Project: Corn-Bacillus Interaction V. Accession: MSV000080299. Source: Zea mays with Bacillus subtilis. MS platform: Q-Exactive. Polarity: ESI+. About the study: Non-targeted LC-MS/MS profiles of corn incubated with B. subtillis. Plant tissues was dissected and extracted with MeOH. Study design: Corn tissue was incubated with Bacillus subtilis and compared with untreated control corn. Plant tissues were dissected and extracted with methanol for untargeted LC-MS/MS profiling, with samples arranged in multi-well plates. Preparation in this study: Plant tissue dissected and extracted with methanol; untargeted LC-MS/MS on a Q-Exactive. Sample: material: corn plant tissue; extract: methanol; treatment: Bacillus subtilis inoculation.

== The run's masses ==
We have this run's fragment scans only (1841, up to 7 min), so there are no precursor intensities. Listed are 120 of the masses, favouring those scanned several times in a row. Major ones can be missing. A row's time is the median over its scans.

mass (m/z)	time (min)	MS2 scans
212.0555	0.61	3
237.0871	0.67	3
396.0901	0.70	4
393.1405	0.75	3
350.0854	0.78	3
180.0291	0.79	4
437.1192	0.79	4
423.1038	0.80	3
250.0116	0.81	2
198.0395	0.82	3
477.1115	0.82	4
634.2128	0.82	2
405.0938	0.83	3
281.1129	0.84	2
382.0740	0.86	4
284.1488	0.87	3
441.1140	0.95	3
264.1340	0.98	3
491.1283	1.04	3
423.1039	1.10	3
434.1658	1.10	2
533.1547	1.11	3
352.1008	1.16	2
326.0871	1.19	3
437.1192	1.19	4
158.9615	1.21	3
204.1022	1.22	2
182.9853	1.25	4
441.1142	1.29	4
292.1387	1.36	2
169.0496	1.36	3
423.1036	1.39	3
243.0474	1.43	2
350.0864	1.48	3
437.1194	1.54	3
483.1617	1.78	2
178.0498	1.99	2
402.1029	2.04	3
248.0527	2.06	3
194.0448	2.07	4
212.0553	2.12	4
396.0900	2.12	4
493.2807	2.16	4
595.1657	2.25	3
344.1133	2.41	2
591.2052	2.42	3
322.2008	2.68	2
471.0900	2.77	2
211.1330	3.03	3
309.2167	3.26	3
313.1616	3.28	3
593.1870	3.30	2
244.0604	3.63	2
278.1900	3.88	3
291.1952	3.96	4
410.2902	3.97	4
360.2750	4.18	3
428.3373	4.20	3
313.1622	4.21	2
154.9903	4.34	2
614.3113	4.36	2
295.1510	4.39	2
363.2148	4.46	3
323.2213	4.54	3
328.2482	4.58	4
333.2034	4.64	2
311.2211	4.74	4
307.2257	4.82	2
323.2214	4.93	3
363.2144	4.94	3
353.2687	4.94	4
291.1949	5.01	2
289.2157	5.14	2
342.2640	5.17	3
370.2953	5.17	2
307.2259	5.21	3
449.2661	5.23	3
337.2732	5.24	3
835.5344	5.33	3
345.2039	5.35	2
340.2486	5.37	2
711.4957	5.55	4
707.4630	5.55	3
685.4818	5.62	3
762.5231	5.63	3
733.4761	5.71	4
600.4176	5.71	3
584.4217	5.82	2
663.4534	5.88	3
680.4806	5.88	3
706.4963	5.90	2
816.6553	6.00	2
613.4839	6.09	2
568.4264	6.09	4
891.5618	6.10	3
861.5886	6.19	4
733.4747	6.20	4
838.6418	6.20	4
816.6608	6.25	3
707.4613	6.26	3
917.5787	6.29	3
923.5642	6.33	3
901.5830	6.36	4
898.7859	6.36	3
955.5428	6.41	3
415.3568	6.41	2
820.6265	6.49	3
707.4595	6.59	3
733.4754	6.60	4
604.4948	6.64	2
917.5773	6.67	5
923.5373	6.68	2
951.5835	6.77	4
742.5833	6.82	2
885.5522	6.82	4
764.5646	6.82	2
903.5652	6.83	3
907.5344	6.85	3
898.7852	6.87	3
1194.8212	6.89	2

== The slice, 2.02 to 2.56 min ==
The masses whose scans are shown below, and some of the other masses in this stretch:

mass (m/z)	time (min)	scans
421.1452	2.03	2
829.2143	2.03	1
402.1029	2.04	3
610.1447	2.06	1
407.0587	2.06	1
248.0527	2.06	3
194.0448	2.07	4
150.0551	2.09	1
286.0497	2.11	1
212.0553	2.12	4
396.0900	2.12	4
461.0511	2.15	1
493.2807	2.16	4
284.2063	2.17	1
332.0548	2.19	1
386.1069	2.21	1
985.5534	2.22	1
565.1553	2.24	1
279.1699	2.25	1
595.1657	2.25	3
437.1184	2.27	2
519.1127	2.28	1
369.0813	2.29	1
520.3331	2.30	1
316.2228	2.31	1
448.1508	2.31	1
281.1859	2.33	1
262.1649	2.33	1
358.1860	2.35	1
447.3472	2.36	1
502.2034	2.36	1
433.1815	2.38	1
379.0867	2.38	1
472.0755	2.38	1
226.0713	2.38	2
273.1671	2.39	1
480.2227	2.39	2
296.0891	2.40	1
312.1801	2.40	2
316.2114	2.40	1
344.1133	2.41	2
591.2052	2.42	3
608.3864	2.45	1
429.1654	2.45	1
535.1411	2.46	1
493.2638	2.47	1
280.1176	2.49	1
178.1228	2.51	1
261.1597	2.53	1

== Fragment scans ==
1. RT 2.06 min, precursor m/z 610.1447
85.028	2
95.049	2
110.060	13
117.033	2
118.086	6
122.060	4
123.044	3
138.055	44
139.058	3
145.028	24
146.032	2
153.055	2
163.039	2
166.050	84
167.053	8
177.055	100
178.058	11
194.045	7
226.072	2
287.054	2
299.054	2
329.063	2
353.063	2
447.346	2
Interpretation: Fragments with one fitting formula: 138.055 C7H8NO2+, 118.086 C5H12NO2+, 110.060 C6H8NO+.

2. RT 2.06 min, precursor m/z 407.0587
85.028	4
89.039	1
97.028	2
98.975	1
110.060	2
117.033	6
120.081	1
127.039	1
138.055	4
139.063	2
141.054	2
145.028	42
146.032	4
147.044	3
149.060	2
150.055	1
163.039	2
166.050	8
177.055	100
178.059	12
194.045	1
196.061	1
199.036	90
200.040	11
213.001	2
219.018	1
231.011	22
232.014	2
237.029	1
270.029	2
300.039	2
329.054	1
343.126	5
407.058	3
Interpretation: Likely formula C16H16O11 ([M+Na]+, ion C16H16NaO11+). (p = 0.98).
Structure candidates for C16H16O11 [M+Na]+, most likely first:
  2-Feruloylhydroxycitric acid, COc1cc(C=CC(=O)OC(C(=O)O)C(O)(CC(=O)O)C(=O)O)ccc1O (45%)
  none of these (55%)
Annotated peaks:
  407.058 C16H16NaO11+ precursor
  231.011 C6H8NaO8+
  199.036 C10H8NaO3+
  177.055 C10H9O3+
  145.028 C9H5O2+
  117.033 C8H5O+

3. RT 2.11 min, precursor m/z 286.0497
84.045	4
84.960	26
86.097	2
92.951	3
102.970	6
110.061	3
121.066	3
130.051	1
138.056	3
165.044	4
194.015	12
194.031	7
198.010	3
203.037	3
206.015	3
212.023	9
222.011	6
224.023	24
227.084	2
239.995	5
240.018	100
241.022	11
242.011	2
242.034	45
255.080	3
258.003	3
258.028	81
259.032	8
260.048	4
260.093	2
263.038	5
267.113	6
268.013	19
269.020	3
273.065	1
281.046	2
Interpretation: Reads as metal adduct ion. (p = 0.58)

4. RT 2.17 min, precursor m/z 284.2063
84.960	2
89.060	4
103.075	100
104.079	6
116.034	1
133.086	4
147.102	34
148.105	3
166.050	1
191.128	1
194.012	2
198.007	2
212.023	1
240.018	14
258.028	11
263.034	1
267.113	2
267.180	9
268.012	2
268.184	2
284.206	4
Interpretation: Likely formula C12H26O6 ([M+NH4]+, ion C12H30NO6+). (p = 0.96). Class: Organooxygen compounds.
Annotated peaks:
  284.206 C12H30NO6+ precursor
  267.180 C12H27O6+ (loss of NH3)
  147.102 C7H15O3+
  103.075 C5H11O2+

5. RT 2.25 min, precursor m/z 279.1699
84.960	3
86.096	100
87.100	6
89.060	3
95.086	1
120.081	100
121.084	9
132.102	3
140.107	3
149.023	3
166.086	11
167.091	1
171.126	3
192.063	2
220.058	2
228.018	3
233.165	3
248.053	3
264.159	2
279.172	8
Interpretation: [M+H]+ of C15H22N2O3. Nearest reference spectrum H-Leu-Phe-OH, CC(C)CC(N)C(=O)NC(Cc1ccccc1)C(=O)O; the fit is partial, so an isomer is as likely. The isomer H-Phe-Leu-OH (CC(C)CC(NC(=O)C(N)Cc1ccccc1)C(=O)O) fits about as well. Belongs to Organic acids and derivatives > Carboxylic acids and derivatives.
Annotated peaks:
  279.172 C15H23N2O3+ precursor
  166.086 C9H12NO2+
  149.023 C8H5O3+
  132.102 C6H14NO2+
  120.081 C8H10N+
  95.086 C7H11+
  86.096 C5H12N+

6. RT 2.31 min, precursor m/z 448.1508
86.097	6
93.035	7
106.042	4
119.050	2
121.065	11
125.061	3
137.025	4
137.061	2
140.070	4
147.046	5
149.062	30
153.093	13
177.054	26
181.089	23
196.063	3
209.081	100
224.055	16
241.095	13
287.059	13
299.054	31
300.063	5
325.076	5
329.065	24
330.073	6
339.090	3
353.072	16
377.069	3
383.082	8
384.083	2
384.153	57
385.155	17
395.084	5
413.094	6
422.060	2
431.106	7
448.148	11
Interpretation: Fragments with one fitting formula: 121.065 C8H9O+, 86.097 C5H12N+.

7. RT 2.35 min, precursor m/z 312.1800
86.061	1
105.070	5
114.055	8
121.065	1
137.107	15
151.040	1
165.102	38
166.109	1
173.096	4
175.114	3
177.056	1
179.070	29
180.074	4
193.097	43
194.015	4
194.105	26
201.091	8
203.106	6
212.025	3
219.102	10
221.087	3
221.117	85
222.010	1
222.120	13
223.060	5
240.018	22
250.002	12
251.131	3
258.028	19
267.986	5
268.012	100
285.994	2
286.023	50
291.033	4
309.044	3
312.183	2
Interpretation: Precursor loses C3H9NO2 to 221.117. Fragments with one fitting formula: 165.102 C9H13N2O+, 137.107 C8H13N2+, 114.055 C5H8NO2+.

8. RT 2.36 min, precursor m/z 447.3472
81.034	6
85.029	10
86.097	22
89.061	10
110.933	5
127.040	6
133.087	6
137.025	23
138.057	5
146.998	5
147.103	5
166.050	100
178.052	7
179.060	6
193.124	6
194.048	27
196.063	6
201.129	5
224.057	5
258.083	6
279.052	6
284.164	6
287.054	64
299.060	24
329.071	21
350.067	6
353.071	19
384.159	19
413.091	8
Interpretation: Fragments with one fitting formula: 86.097 C5H12N+, 85.029 C4H5O2+, 81.034 C5H5O+. Commonly read as 86.097 (leucine or isoleucine immonium), though other structures fit.

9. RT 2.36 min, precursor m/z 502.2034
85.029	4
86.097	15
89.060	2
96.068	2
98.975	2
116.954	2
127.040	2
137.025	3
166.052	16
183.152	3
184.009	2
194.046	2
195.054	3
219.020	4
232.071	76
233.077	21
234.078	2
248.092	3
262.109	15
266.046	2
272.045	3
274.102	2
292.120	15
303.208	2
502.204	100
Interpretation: Likely formula C24H33NO9 ([M+Na]+, ion C24H33NNaO9+). A better scan would help confirm this. (p = 0.71).
Structure candidates for C24H33NO9 [M+Na]+, most likely first:
  COc1cc(C(NCCO)C(CO)Oc2c(OC)cc(C=CCO)cc2OC)cc(OC)c1O (in silico) (12%)
  none of these (88%)
Annotated peaks:
  502.204 C24H33NNaO9+ precursor
  248.092 C13H14NO4+
  232.071 C11H13NaO4+•
  86.097 C5H12N+
  85.029 C4H5O2+

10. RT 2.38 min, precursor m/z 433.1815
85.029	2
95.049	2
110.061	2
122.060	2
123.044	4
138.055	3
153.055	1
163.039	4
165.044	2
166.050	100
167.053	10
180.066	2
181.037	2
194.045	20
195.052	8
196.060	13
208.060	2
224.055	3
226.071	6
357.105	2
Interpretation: Likely formula C18H25NO10 ([M+NH4]+, ion C18H29N2O10+). (p = 0.80).
Annotated peaks:
  226.071 C10H12NO5+
  196.060 C9H10NO4+
  194.045 C9H8NO4+
  166.050 C8H8NO3+

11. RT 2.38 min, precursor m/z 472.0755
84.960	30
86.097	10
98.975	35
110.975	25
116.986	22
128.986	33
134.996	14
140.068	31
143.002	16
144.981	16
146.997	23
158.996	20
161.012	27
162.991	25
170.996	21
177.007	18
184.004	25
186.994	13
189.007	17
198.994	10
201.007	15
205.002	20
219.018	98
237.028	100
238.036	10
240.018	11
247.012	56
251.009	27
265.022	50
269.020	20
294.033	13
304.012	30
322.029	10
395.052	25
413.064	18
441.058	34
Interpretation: Reads as metal adduct ion. (p = 0.78)

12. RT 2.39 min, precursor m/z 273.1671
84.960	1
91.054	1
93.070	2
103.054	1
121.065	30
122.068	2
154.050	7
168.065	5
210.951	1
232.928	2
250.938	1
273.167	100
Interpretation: Likely formula C12H26O5 ([M+Na]+, ion C12H26NaO5+). This ion alone may not settle the call. (p = 0.86).
Annotated peaks:
  273.167 C12H26NaO5+ precursor
  121.065 C8H9O+
  93.070 C7H9+

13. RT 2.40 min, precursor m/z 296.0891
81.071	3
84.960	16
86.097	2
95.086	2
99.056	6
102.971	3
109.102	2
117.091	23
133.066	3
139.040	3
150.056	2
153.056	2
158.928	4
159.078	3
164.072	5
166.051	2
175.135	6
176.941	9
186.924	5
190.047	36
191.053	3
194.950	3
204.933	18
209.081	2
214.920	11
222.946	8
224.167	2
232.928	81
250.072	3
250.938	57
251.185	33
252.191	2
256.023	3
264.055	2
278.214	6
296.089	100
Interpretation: Reads as inorganic or metal-containing ion. (p = 0.80)

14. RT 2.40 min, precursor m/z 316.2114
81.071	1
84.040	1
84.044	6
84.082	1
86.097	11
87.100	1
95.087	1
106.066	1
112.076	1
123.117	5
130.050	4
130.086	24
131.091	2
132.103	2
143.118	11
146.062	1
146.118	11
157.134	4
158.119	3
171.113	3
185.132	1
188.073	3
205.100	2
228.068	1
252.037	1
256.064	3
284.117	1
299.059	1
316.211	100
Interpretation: Likely formula C16H29NO5 ([M+H]+, ion C16H30NO5+). (p = 0.75).
Annotated peaks:
  316.211 C16H30NO5+ precursor
  185.132 C14H17+
  146.118 C7H16NO2+
  130.086 C6H12NO2+
  130.050 C5H8NO3+
  123.117 C9H15+
  86.097 C5H12N+
  84.044 C4H6NO+
  81.071 C6H9+

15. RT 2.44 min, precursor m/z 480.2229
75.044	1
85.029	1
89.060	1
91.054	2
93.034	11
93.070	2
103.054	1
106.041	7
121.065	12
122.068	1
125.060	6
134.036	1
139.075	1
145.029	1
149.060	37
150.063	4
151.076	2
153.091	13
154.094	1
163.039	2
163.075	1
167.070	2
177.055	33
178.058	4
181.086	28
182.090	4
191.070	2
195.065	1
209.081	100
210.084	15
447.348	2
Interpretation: Appears at about the same time as scan 9, and the two masses fit one molecule, C24H33NO9, as [M+Na]+ there and [M+H]+ here. That would make the ion C24H34NO9+.
Annotated peaks:
  209.081 C11H13O4+
  181.086 C10H13O3+
  177.055 C10H9O3+
  153.091 C9H13O2+
  149.060 C9H9O2+
  125.060 C7H9O2+
  121.065 C8H9O+
  93.034 C6H5O+

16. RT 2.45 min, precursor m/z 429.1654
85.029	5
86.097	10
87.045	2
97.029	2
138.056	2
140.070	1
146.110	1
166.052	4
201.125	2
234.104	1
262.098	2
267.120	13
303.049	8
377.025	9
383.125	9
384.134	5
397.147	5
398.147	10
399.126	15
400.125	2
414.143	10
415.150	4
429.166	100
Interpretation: Fragments with one fitting formula: 97.029 C5H5O2+, 87.045 C4H7O2+, 86.097 C5H12N+. Commonly read as 86.097 (leucine or isoleucine immonium), though other structures fit.

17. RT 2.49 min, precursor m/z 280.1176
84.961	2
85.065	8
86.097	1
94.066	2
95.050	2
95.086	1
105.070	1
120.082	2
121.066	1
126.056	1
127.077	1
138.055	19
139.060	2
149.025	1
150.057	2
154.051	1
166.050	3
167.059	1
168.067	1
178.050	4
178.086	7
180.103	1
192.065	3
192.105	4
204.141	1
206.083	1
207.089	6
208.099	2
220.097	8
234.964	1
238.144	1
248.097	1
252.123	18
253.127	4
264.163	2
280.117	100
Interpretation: Ion formula probably C14H18NO5+. The call may need more than this one scan. (p = 0.57).
Structure candidates for C14H17NO5 [M+H]+, most likely first:
  CC(C)CC(C(=O)O)N1Cc2c(O)cc(O)cc2C1=O (in silico) (10%)
  none of these (90%)
Annotated peaks:
  280.117 C14H18NO5+ precursor
  252.123 C13H18NO4+ (loss of CO)
  220.097 C12H14NO3+ (loss of C2H4O2)
  207.089 C11H13NO3+•
  192.065 C10H10NO3+ (loss of C4H8O2)
  178.086 C10H12NO2+
  178.050 C9H8NO3+
  166.050 C8H8NO3+
  138.055 C7H8NO2+
  121.066 C8H9O+
  95.050 C6H7O+
  94.066 C6H8N+
  85.065 C5H9O+

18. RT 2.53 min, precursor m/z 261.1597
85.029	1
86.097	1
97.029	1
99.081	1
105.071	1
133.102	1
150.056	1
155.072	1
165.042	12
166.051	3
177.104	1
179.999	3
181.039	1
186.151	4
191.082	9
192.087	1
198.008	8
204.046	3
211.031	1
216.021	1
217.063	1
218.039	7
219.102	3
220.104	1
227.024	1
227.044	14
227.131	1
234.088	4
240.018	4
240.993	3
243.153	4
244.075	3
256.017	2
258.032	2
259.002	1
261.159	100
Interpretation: Fragments with one fitting formula: 105.071 C8H9+, 86.097 C5H12N+.

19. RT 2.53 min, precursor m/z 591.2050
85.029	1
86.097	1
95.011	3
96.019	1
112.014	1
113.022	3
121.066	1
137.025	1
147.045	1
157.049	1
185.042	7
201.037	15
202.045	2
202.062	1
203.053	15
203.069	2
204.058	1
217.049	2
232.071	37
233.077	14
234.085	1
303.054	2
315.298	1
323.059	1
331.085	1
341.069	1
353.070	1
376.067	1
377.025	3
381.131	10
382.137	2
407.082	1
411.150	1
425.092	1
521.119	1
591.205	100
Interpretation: Likely formula C27H36O13 ([M+Na]+, ion C27H36NaO13+). (p = 0.93).
Structure candidates for C27H36O13 [M+Na]+, most likely first:
  Guaiacylglycerol beta-sinapyl ether 7-O-glucoside, COc1cc(C(OC2OC(CO)C(O)C(O)C2O)C(CO)Oc2c(OC)cc(C=CCO)cc2OC)ccc1O (46%)
  COc1cc(C=CCO)ccc1OC(CO)C(OC1OC(CO)C(O)C(O)C1O)c1cc(OC)c(O)c(OC)c1 (13%)
  Citrusin B, COc1cc(C(O)C(CO)Oc2c(OC)cc(C=CCO)cc2OC)ccc1OC1OC(CO)C(O)C(O)C1O (6%)
  none of these (35%)
Annotated peaks:
  591.205 C27H36NaO13+ precursor
  381.131 C20H22NaO6+
  232.071 C11H13NaO4+•
  217.049 C12H9O4+
  203.069 C10H12NaO3+
  203.053 C6H12NaO6+
  201.037 C6H10NaO6+
  185.042 C6H10NaO5+
  95.011 C3H4NaO2+

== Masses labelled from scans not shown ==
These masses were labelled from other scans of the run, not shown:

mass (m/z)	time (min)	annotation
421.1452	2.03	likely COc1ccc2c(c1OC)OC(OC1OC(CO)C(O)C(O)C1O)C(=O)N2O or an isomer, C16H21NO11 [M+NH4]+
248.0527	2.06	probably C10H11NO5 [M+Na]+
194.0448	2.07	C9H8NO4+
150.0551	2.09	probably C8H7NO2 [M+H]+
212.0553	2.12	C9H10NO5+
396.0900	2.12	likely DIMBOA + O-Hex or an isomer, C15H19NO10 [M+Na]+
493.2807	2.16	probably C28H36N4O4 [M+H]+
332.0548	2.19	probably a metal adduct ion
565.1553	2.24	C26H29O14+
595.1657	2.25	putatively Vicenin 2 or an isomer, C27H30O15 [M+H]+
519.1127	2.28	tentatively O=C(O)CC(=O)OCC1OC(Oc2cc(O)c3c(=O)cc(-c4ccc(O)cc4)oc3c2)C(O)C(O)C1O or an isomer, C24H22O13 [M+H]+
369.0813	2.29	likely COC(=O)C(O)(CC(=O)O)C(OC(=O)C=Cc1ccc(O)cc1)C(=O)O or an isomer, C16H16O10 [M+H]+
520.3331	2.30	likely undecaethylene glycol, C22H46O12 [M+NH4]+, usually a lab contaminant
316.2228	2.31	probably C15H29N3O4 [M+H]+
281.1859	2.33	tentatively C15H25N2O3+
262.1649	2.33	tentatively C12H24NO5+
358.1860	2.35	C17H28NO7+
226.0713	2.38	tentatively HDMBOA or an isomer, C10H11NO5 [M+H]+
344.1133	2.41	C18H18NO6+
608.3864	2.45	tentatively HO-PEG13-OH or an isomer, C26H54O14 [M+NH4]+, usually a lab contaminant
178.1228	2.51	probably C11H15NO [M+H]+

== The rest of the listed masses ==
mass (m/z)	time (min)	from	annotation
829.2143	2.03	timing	probably [2M+Na]+ of the molecule that gives 421.1452 (C16H21NO11)
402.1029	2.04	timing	probably [M+NH4]+ of the molecule that gives 407.0587 (C16H16O11)
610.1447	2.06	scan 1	unknown
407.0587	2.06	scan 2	probably C16H16O11 [M+Na]+
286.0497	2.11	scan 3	probably a metal adduct ion
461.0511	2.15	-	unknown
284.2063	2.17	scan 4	probably C12H26O6 [M+NH4]+
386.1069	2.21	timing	probably [M+NH4]+ of the molecule that gives 369.0813 (C16H16O10)
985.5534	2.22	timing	probably [2M+H]+ of the molecule that gives 493.2807 (C28H36N4O4)
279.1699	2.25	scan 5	tentatively H-Leu-Phe-OH or an isomer, C15H22N2O3 [M+H]+
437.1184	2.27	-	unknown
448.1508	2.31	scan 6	unknown
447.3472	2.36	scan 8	unknown
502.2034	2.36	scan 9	probably C24H33NO9 [M+Na]+
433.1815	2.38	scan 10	probably C18H25NO10 [M+NH4]+
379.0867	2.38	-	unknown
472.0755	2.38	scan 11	probably a metal adduct ion
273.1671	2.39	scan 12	probably C12H26O5 [M+Na]+
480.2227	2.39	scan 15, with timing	probably [M+H]+ of the molecule that gives 502.2034 (C24H33NO9)
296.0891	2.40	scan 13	probably an inorganic or metal-containing ion
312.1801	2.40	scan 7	unknown
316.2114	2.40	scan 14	probably C16H29NO5 [M+H]+
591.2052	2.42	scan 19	probably C27H36O13 [M+Na]+
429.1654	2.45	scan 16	unknown
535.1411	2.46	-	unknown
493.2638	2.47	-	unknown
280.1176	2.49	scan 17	tentatively C14H18NO5+
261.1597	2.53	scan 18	unknown

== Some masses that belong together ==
- At 2.03 min, 2 masses probably come from one molecule, likely COc1ccc2c(c1OC)OC(OC1OC(CO)C(O)C(O)C1O)C(=O)N2O or an isomer (C16H21NO11): 421.1452 [M+NH4]+ and 829.2143 [2M+Na]+.
- At 2.06 min, 2 masses probably come from one molecule, C16H16O11: 407.0587 [M+Na]+ and 402.1029 [M+NH4]+.
- At 2.16 min, 2 masses probably come from one molecule, C28H36N4O4: 493.2807 [M+H]+ and 985.5534 [2M+H]+.
- At 2.29 min, 2 masses probably come from one molecule, likely COC(=O)C(O)(CC(=O)O)C(OC(=O)C=Cc1ccc(O)cc1)C(=O)O or an isomer (C16H16O10): 369.0813 [M+H]+ and 386.1069 [M+NH4]+.
- At 2.36 min, 2 masses probably come from one molecule, C24H33NO9: 502.2034 [M+Na]+ and 480.2227 [M+H]+.